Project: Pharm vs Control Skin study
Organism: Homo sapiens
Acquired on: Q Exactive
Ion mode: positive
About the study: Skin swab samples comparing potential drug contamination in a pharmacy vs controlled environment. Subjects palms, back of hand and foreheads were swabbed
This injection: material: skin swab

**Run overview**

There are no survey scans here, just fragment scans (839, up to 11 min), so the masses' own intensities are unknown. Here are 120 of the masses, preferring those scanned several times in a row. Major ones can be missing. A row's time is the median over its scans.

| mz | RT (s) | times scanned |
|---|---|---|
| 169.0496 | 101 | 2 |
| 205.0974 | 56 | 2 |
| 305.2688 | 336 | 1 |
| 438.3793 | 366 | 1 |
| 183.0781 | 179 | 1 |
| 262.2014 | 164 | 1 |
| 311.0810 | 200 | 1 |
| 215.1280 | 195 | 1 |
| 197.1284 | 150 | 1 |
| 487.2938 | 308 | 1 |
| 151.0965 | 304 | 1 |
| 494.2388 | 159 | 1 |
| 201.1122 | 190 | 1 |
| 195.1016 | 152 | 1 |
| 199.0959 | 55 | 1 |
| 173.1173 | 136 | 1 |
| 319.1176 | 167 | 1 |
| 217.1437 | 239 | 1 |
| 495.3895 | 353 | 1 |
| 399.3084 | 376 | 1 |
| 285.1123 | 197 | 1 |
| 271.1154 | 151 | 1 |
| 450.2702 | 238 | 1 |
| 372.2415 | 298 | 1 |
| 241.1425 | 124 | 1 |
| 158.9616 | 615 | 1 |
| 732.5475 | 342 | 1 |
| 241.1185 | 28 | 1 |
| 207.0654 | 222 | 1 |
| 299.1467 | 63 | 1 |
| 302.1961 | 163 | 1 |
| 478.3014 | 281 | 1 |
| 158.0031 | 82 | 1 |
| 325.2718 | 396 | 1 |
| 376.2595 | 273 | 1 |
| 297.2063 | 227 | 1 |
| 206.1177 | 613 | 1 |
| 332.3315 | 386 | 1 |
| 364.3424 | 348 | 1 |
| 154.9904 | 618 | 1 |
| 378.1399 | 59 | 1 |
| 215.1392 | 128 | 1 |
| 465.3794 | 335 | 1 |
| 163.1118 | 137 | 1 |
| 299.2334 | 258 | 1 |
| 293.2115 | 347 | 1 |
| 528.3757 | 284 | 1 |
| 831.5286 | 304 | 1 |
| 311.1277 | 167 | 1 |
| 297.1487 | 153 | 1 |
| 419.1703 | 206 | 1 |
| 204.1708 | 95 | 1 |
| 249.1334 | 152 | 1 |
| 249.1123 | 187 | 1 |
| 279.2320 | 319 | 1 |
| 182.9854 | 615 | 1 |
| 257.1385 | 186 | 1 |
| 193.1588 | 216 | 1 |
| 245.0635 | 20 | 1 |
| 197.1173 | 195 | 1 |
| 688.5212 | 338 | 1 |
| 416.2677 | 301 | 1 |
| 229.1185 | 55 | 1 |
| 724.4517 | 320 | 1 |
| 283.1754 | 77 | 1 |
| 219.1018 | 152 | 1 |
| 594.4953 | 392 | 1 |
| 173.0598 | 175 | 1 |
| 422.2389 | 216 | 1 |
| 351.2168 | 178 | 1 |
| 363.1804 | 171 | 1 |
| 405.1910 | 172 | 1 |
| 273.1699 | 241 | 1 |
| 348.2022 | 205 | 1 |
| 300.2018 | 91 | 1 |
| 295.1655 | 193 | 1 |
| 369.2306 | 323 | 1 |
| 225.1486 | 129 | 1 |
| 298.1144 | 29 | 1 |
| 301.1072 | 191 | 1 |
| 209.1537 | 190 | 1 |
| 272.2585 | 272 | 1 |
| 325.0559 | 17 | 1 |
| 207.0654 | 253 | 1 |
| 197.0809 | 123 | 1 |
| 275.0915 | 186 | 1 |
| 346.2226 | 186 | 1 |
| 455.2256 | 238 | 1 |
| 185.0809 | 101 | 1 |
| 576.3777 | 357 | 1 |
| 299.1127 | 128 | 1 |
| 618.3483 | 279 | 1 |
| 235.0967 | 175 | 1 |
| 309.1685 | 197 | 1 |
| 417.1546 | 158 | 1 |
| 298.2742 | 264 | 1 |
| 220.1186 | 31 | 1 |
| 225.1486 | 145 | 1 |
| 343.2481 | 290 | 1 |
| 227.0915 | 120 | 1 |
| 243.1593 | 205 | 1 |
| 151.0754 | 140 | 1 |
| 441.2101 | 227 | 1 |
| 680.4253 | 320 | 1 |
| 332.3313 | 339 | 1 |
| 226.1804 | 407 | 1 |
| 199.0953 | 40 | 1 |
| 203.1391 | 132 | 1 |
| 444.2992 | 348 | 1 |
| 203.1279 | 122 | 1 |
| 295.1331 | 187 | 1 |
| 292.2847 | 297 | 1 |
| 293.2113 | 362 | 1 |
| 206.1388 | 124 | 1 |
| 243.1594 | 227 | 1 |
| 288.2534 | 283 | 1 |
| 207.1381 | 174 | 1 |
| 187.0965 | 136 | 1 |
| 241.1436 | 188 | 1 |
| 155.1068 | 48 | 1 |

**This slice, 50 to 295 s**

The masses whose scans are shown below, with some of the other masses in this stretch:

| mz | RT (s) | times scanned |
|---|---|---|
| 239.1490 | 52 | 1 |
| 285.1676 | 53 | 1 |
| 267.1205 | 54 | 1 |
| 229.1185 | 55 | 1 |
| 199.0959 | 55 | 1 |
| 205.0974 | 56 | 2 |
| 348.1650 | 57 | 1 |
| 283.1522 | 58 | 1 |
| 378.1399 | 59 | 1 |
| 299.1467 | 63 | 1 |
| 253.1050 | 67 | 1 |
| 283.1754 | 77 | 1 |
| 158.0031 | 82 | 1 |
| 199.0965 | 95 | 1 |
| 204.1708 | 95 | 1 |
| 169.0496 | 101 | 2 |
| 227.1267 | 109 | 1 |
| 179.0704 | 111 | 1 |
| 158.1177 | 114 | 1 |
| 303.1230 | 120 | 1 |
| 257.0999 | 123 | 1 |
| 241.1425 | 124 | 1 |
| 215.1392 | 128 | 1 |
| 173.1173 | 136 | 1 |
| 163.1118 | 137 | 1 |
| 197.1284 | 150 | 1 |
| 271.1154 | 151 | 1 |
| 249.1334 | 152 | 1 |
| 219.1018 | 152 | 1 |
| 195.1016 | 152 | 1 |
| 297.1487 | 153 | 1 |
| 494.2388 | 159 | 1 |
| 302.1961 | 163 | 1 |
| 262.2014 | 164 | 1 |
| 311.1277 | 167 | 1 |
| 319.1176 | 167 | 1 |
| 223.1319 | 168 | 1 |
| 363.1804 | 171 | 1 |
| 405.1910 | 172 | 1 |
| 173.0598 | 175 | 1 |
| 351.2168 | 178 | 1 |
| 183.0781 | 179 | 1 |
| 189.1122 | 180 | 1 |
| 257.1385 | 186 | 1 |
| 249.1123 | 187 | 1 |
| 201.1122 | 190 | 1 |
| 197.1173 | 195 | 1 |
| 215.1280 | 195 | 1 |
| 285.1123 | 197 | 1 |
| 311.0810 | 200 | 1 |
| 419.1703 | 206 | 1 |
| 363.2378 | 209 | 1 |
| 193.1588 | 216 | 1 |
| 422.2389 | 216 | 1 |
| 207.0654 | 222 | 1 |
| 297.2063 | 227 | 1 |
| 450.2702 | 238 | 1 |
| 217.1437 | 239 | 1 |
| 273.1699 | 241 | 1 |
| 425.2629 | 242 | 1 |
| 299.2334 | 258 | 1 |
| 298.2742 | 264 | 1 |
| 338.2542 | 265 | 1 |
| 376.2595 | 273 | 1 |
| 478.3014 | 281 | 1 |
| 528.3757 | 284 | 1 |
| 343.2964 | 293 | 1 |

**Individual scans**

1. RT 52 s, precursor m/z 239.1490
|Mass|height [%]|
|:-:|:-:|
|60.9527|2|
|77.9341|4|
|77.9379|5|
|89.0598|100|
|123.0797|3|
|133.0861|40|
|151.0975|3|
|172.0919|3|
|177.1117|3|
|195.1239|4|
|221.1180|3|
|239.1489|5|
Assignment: Likely pentaethylene glycol, OCCOCCOCCOCCOCCO (C10H22O6, [M+H]+). Confidence 0.89.
Ranked candidates for C10H22O6 [M+H]+:
- 0.89 pentaethylene glycol, OCCOCCOCCOCCOCCO
- 0.11 none of these
Assigned peaks:
- 239.1489: precursor
- 195.1239: C8H19O5+ (loss of C2H4O)
- 133.0861: C6H13O3+ from *CCOCCOCCO
- 89.0598: C4H9O2+ from *CCOCCO

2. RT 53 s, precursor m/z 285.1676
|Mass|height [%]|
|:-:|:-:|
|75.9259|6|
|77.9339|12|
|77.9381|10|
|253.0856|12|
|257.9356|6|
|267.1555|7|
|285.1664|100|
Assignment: Best ion formula, uncertain: C13H26NaO5+. A better scan would help confirm this.

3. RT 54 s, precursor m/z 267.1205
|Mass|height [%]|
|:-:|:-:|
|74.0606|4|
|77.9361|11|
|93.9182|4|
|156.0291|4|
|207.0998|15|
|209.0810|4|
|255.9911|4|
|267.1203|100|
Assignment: Best ion formula, uncertain: C12H20NaO5+. A better scan would help confirm this.

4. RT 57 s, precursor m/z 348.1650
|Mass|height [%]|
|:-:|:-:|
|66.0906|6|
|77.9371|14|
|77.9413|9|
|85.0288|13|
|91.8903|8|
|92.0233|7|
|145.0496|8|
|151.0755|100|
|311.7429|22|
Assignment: Best ion formula, uncertain: C15H26NO8+. Confidence 0.65.
Assigned peaks:
- 151.0755: C9H11O2+
- 145.0496: C6H9O4+
- 85.0288: C4H5O2+

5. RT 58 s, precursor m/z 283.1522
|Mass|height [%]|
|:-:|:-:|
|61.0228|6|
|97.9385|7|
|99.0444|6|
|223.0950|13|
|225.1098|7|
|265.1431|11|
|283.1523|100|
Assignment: Best ion formula, uncertain: C13H24NaO5+. A better scan would help confirm this. Confidence 0.82.
Assigned peaks:
- 283.1523: precursor
- 225.1098: C10H18NaO4+ (loss of C3H6O)
- 223.0950: C10H16NaO4+ (loss of C3H8O)
- 99.0444: C5H7O2+

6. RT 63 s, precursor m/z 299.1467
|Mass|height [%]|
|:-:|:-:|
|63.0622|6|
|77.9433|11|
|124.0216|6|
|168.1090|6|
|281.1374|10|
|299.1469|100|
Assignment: Ion formula C13H24NaO6+; adduct and structure open. A better scan would help confirm this.

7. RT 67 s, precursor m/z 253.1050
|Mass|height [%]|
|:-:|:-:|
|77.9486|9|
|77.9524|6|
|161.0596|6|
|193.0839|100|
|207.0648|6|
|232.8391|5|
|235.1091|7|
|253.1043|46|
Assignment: Best ion formula, uncertain: C11H18NaO5+. Confidence 0.76.
Assigned peaks:
- 253.1043: precursor
- 193.0839: C9H14NaO3+ (loss of C2H4O2)
- 161.0596: C10H9O2+

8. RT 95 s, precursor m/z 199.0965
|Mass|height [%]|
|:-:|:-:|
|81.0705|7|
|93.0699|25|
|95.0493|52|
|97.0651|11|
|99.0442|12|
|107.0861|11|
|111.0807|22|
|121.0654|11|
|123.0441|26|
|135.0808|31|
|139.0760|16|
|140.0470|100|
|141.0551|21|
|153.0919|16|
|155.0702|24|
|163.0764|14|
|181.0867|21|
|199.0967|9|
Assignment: Ion C10H15O4+, likely [M+H]+ of C10H14O4; structure open. A better scan would help confirm this. Confidence 0.81.
Assigned peaks:
- 199.0967: precursor
- 181.0867: C10H13O3+ (loss of H2O)
- 163.0764: C10H11O2+ (loss of 2 H2O)
- 155.0702: C8H11O3+ (loss of C2H4O)
- 153.0919: C9H13O2+ (loss of CH2O2)
- 141.0551: C7H9O3+ (loss of C3H6O)
- 140.0470: C7H8O3+•
- 139.0760: C8H11O2+ (loss of C2H4O2)
- 135.0808: C9H11O+ (loss of CH2O2 + H2O)
- 123.0441: C7H7O2+ (loss of C3H8O2)
- 121.0654: C8H9O+ (loss of C2H6O3)
- 111.0807: C7H11O+ (loss of C3H4O3)
- 107.0861: C8H11+ (loss of C2H4O4)
- 99.0442: C5H7O2+
- 97.0651: C6H9O+
- 95.0493: C6H7O+
- 93.0699: C7H9+
- 81.0705: C6H9+

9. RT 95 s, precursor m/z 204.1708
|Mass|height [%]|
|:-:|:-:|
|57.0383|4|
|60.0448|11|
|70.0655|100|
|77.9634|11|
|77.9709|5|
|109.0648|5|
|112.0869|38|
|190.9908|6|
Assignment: Best ion formula, uncertain: C9H22N3O2+. Confidence 0.66.
Assigned peaks:
- 112.0869: C5H10N3+
- 109.0648: C7H9O+
- 70.0655: C4H8N+
- 60.0448: C2H6NO+

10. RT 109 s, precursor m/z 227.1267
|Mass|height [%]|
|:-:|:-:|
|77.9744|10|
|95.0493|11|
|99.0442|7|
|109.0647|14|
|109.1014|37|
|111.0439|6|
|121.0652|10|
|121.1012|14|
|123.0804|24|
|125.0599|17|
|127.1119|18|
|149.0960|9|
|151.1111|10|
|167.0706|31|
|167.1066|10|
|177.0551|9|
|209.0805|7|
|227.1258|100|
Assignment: Precursor loses C2H4O2 to 167.1066. By mass alone: 167.0706 C9H11O3+, 149.0960 C10H13O+, 127.1119 C8H15O+, 125.0599 C7H9O2+, 123.0804 C8H11O+, 121.1012 C9H13+, 121.0652 C8H9O+, 111.0439 C6H7O2+, 109.1014 C8H13+, 109.0647 C7H9O+, 99.0442 C5H7O2+, 95.0493 C6H7O+. No confident formula. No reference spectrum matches.

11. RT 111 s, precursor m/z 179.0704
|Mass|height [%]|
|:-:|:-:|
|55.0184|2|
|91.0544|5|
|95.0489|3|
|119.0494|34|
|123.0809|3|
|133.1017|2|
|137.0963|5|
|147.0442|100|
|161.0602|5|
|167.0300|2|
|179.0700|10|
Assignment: [M+H]+ of C10H10O3; best candidate, uncertain: Methyl 4-hydroxycinnamate, COC(=O)C=Cc1ccc(O)cc1. Confidence 0.65.
Ranked candidates for C10H10O3 [M+H]+:
- 0.65 Methyl 4-hydroxycinnamate, COC(=O)C=Cc1ccc(O)cc1
- 0.04 methyl (2E)-3-(3-hydroxyphenyl)acrylate, COC(=O)C=Cc1cccc(O)c1
- 0.31 none of these
Assigned peaks:
- 179.0700: precursor
- 161.0602: C10H9O2+ (loss of H2O)
- 147.0442: C9H7O2+ (loss of CH4O)
- 119.0494: C8H7O+ (loss of C2H4O2)
- 91.0544: C7H7+ (loss of C3H4O3)

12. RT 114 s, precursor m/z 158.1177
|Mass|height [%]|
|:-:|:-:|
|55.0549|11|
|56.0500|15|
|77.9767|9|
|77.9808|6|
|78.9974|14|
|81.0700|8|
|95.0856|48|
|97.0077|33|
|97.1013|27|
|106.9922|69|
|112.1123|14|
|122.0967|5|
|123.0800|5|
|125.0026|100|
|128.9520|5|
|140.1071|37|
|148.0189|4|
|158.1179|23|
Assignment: Ion formula C8H16NO2+; adduct and structure open. Much of the strong signal is not assigned to this ion.

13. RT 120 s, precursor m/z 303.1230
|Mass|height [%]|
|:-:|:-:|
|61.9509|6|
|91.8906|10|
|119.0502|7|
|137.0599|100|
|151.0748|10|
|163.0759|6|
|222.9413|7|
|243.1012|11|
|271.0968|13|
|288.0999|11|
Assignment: Ion formula C17H19O5+; adduct and structure open. Confidence 1.00.
Ranked candidates for C17H18O5 [M+H]+:
- 0.09 COc1cc(C2Oc3cc(OC)c(O)cc3C2C)ccc1O
- 0.08 Griffithane D, COC1=CC(=O)C(CCCc2ccc(O)c(OC)c2)=CC1=O
- 0.05 COC1=CC(=O)C(C(C)Cc2ccc(OC)c(O)c2)=CC1=O
- 0.78 none of these
Assigned peaks:
- 288.0999: C16H16O5+•
- 271.0968: C16H15O4+ (loss of CH4O)
- 243.1012: C15H15O3+ (loss of C2H4O2)
- 163.0759: C10H11O2+
- 151.0748: C9H11O2+
- 137.0599: C8H9O2+
- 119.0502: C8H7O+

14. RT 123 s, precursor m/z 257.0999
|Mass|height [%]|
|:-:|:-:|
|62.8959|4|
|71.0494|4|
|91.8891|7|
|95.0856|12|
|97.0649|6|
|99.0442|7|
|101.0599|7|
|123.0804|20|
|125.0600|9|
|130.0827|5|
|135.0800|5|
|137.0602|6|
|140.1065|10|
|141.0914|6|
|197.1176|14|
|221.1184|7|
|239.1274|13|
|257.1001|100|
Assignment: Ion C10H18NaO6+, likely [M+Na]+ of C10H18O6; structure open. This ion alone may not settle the call. Confidence 0.93.
Assigned peaks:
- 257.1001: precursor
- 141.0914: C8H13O2+
- 137.0602: C8H9O2+
- 135.0800: C9H11O+
- 125.0600: C7H9O2+
- 123.0804: C8H11O+
- 101.0599: C5H9O2+
- 99.0442: C5H7O2+
- 97.0649: C6H9O+
- 95.0856: C7H11+
- 71.0494: C4H7O+

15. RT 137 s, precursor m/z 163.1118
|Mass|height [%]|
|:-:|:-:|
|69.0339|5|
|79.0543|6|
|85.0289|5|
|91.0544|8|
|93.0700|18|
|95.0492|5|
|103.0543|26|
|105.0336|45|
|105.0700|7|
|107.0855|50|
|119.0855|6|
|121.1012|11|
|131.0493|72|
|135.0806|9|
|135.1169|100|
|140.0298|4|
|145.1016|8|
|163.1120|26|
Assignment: Ion formula C11H15O+; adduct and structure open. Confidence 1.00.
Ranked candidates for C11H16O2 [M+H-H2O]+:
- 0.04 Dihydroactinidiolide, CC1(C)CCCC2(C)OC(=O)C=C12
- 0.04 3-hydroxy-3,7-dimethyl-2,3a,4,7a-tetrahydro-1H-inden-5-one, CC1=CC(=O)CC2C1CCC2(C)O
- 0.03 CCC(O)C=CC=CC=CC(C)=O (in silico)
- 0.89 none of these
Assigned peaks:
- 163.1120: precursor
- 145.1016: C11H13+ (loss of H2O)
- 135.1169: C10H15+ (loss of CO)
- 135.0806: C9H11O+ (loss of C2H4)
- 121.1012: C9H13+ (loss of C2H2O)
- 119.0855: C9H11+ (loss of C2H4O)
- 107.0855: C8H11+ (loss of C3H4O)
- 105.0700: C8H9+ (loss of C3H6O)
- 105.0336: C7H5O+ (loss of C4H10)
- 103.0543: C8H7+ (loss of C3H8O)
- 95.0492: C6H7O+ (loss of C5H8)
- 93.0700: C7H9+ (loss of C4H6O)
- 91.0544: C7H7+ (loss of C4H8O)
- 79.0543: C6H7+ (loss of C5H8O)
- 69.0339: C4H5O+ (loss of C7H10)

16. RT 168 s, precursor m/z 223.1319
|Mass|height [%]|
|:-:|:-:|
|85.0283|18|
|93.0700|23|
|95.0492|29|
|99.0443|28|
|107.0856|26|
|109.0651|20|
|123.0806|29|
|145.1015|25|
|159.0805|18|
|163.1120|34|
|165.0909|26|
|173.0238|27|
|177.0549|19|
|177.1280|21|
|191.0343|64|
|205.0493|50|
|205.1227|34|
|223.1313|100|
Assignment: Precursor loses H2O to 205.1227, C2H4O2 to 163.1120. By mass alone: 163.1120 C11H15O+, 145.1015 C11H13+, 123.0806 C8H11O+, 109.0651 C7H9O+, 107.0856 C8H11+, 99.0443 C5H7O2+, 95.0492 C6H7O+, 93.0700 C7H9+, 85.0283 C4H5O2+. No confident formula. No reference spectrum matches.

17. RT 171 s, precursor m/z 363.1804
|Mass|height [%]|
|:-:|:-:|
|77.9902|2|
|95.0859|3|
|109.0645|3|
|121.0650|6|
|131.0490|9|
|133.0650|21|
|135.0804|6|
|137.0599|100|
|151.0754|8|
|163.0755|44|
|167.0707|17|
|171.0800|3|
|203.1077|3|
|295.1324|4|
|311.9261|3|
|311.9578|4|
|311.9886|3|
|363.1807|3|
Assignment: Ion formula C20H27O6+; adduct and structure open. Confidence 1.00.
Assigned peaks:
- 363.1807: precursor
- 167.0707: C9H11O3+
- 163.0755: C10H11O2+
- 151.0754: C9H11O2+
- 137.0599: C8H9O2+
- 135.0804: C9H11O+
- 133.0650: C9H9O+
- 131.0490: C9H7O+
- 121.0650: C8H9O+

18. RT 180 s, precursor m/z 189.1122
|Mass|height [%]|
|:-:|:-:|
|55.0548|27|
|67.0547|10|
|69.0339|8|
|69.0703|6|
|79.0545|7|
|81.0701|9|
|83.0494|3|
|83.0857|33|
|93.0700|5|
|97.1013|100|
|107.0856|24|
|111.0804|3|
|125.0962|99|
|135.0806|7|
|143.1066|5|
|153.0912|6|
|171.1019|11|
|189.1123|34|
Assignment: Neutral formula C9H16O4 ([M+H]+); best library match Azelaic acid, SMILES O=C(O)CCCCCCCC(=O)O.
Assigned peaks:
- 189.1123: precursor
- 171.1019: C9H15O3+ (loss of H2O)
- 153.0912: C9H13O2+ (loss of 2 H2O)
- 143.1066: C8H15O2+ (loss of CH2O2)
- 135.0806: C9H11O+ (loss of 3 H2O)
- 125.0962: C8H13O+ (loss of CH2O2 + H2O)
- 111.0804: C7H11O+ (loss of C2H6O3)
- 107.0856: C8H11+
- 97.1013: C7H13+ (loss of C2H4O4)
- 93.0700: C7H9+
- 83.0857: C6H11+
- 83.0494: C5H7O+
- 81.0701: C6H9+
- 79.0545: C6H7+
- 69.0703: C5H9+
- 69.0339: C4H5O+
- 67.0547: C5H7+
- 55.0548: C4H7+

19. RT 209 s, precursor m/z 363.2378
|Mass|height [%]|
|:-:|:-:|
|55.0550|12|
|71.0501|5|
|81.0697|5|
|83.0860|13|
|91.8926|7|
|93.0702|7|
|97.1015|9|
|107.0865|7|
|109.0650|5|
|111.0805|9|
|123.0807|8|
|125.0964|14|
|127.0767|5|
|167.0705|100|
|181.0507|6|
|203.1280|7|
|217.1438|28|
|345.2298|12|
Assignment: Ion C18H35O7+, likely [M+H]+ of C18H34O7; structure open. Confidence 0.96.
Assigned peaks:
- 217.1438: C11H21O4+
- 203.1280: C10H19O4+
- 181.0507: C9H9O4+
- 167.0705: C9H11O3+
- 125.0964: C8H13O+
- 123.0807: C8H11O+
- 111.0805: C7H11O+
- 109.0650: C7H9O+
- 107.0865: C8H11+
- 97.1015: C7H13+
- 93.0702: C7H9+
- 83.0860: C6H11+
- 81.0697: C6H9+
- 71.0501: C4H7O+
- 55.0550: C4H7+

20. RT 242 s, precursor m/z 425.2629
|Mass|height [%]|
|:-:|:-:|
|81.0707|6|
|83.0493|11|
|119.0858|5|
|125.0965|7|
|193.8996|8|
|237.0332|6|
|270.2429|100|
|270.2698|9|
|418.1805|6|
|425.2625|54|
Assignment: By mass alone: 125.0965 C8H13O+, 119.0858 C9H11+, 83.0493 C5H7O+. No confident formula. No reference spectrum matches.

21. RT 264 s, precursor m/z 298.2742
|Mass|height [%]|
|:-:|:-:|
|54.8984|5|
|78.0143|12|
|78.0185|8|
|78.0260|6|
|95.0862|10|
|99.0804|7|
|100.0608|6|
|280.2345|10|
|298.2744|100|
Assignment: Ion formula C18H36NO2+; adduct and structure open.

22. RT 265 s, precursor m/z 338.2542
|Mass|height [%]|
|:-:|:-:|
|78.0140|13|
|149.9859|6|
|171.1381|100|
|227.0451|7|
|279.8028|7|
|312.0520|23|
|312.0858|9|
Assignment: Best ion formula, uncertain: C16H36NO6+. This ion alone may not settle the call. Confidence 0.66.
Assigned peaks:
- 171.1381: C10H19O2+

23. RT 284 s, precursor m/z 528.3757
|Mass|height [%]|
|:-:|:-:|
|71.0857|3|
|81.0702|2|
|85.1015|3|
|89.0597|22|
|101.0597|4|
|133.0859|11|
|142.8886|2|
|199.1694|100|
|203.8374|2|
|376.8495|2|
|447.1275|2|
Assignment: By mass alone: 133.0859 C6H13O3+, 89.0597 C4H9O2+. Formula candidates: C25H54NO10+ 0.19. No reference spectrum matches.

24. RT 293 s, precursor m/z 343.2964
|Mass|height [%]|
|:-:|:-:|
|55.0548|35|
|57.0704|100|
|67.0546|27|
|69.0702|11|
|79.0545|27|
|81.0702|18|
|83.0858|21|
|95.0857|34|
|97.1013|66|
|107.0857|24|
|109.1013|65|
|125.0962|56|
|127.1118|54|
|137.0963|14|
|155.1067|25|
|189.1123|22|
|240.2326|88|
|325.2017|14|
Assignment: Best ion formula, uncertain: C19H39N2O3+. Confidence 0.84.
Assigned peaks:
- 240.2326: C15H30NO+
- 155.1067: C9H15O2+
- 137.0963: C9H13O+
- 127.1118: C8H15O+
- 125.0962: C8H13O+
- 109.1013: C8H13+
- 107.0857: C8H11+
- 97.1013: C7H13+
- 95.0857: C7H11+
- 83.0858: C6H11+
- 81.0702: C6H9+
- 79.0545: C6H7+
- 69.0702: C5H9+
- 67.0546: C5H7+
- 57.0704: C4H9+
- 55.0548: C4H7+

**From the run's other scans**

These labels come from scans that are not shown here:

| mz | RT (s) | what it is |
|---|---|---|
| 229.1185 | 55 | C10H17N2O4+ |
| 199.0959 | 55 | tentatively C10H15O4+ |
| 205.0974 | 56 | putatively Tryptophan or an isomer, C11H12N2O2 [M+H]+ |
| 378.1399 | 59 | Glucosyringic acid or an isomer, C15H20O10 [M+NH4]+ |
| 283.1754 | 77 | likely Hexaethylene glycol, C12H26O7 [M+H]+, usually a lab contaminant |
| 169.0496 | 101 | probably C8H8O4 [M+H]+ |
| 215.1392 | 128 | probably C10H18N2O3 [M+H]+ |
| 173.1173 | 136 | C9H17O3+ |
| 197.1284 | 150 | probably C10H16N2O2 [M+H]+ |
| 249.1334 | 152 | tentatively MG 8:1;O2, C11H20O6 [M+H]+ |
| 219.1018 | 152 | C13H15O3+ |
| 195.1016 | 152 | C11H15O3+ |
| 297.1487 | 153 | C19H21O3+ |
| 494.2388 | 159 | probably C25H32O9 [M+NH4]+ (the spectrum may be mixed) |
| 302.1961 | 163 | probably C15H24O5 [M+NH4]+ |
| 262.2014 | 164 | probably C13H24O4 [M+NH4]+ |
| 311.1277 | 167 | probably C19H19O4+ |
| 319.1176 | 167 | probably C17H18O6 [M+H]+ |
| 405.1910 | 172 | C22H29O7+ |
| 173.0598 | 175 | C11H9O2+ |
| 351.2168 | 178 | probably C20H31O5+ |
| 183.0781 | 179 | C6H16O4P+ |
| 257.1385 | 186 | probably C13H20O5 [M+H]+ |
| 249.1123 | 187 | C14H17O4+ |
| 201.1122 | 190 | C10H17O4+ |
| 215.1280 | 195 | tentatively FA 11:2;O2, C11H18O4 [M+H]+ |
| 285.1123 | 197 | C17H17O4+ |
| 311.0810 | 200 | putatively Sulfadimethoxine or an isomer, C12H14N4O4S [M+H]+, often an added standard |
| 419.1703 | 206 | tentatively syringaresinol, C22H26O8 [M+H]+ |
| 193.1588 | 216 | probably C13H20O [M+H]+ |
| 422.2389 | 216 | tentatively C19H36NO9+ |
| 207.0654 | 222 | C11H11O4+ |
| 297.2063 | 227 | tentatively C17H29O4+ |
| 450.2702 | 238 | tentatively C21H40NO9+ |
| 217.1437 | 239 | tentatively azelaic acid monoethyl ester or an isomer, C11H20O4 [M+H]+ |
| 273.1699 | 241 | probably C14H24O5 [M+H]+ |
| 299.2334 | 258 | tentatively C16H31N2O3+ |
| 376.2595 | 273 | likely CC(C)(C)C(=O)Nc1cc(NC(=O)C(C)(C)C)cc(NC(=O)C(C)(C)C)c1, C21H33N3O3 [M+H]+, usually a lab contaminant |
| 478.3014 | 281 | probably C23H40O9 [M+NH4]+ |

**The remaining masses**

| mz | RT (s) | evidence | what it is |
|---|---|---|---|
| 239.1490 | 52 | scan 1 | likely pentaethylene glycol, C10H22O6 [M+H]+, usually a lab contaminant |
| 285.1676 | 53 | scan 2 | tentatively C13H26NaO5+ |
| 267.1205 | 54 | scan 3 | tentatively C12H20NaO5+ |
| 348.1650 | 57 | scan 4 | tentatively C15H26NO8+ |
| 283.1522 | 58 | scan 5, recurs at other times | tentatively C13H24NaO5+ (perhaps background, or a peak's tail) |
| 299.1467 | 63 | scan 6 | probably C13H24NaO6+ |
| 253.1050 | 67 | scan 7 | tentatively C11H18NaO5+ |
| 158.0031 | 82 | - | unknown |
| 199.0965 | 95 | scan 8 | probably C10H14O4 [M+H]+ |
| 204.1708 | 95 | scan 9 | tentatively C9H22N3O2+ |
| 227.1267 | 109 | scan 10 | unknown |
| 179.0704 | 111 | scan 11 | tentatively Methyl 4-hydroxycinnamate, C10H10O3 [M+H]+ |
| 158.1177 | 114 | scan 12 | probably C8H16NO2+ (the spectrum may be mixed) |
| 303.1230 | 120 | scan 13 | C17H19O5+ |
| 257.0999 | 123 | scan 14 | probably C10H18O6 [M+Na]+ |
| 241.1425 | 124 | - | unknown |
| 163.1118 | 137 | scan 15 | C11H15O+ |
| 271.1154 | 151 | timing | probably [M+Na]+ of the molecule that gives 249.1334 (tentatively MG 8:1;O2) |
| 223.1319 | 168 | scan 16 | unknown |
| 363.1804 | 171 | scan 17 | C20H27O6+ |
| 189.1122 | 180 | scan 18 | putatively Azelaic acid, C9H16O4 [M+H]+ |
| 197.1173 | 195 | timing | probably [M+H-H2O]+ of the molecule that gives 215.1280 (tentatively FA 11:2;O2) |
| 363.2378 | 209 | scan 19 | probably C18H34O7 [M+H]+ |
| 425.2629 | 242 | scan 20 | unknown |
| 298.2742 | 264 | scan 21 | probably C18H36NO2+ |
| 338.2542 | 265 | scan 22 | tentatively C16H36NO6+ |
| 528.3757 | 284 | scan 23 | unknown |
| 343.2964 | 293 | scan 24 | tentatively C19H39N2O3+ |

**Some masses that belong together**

- At 152 s, 2 masses probably come from one molecule, tentatively MG 8:1;O2 (C11H20O6): 249.1334 [M+H]+ and 271.1154 [M+Na]+.
- At 195 s, 2 masses probably come from one molecule, tentatively FA 11:2;O2 (C11H18O4): 215.1280 [M+H]+ and 197.1173 [M+H-H2O]+.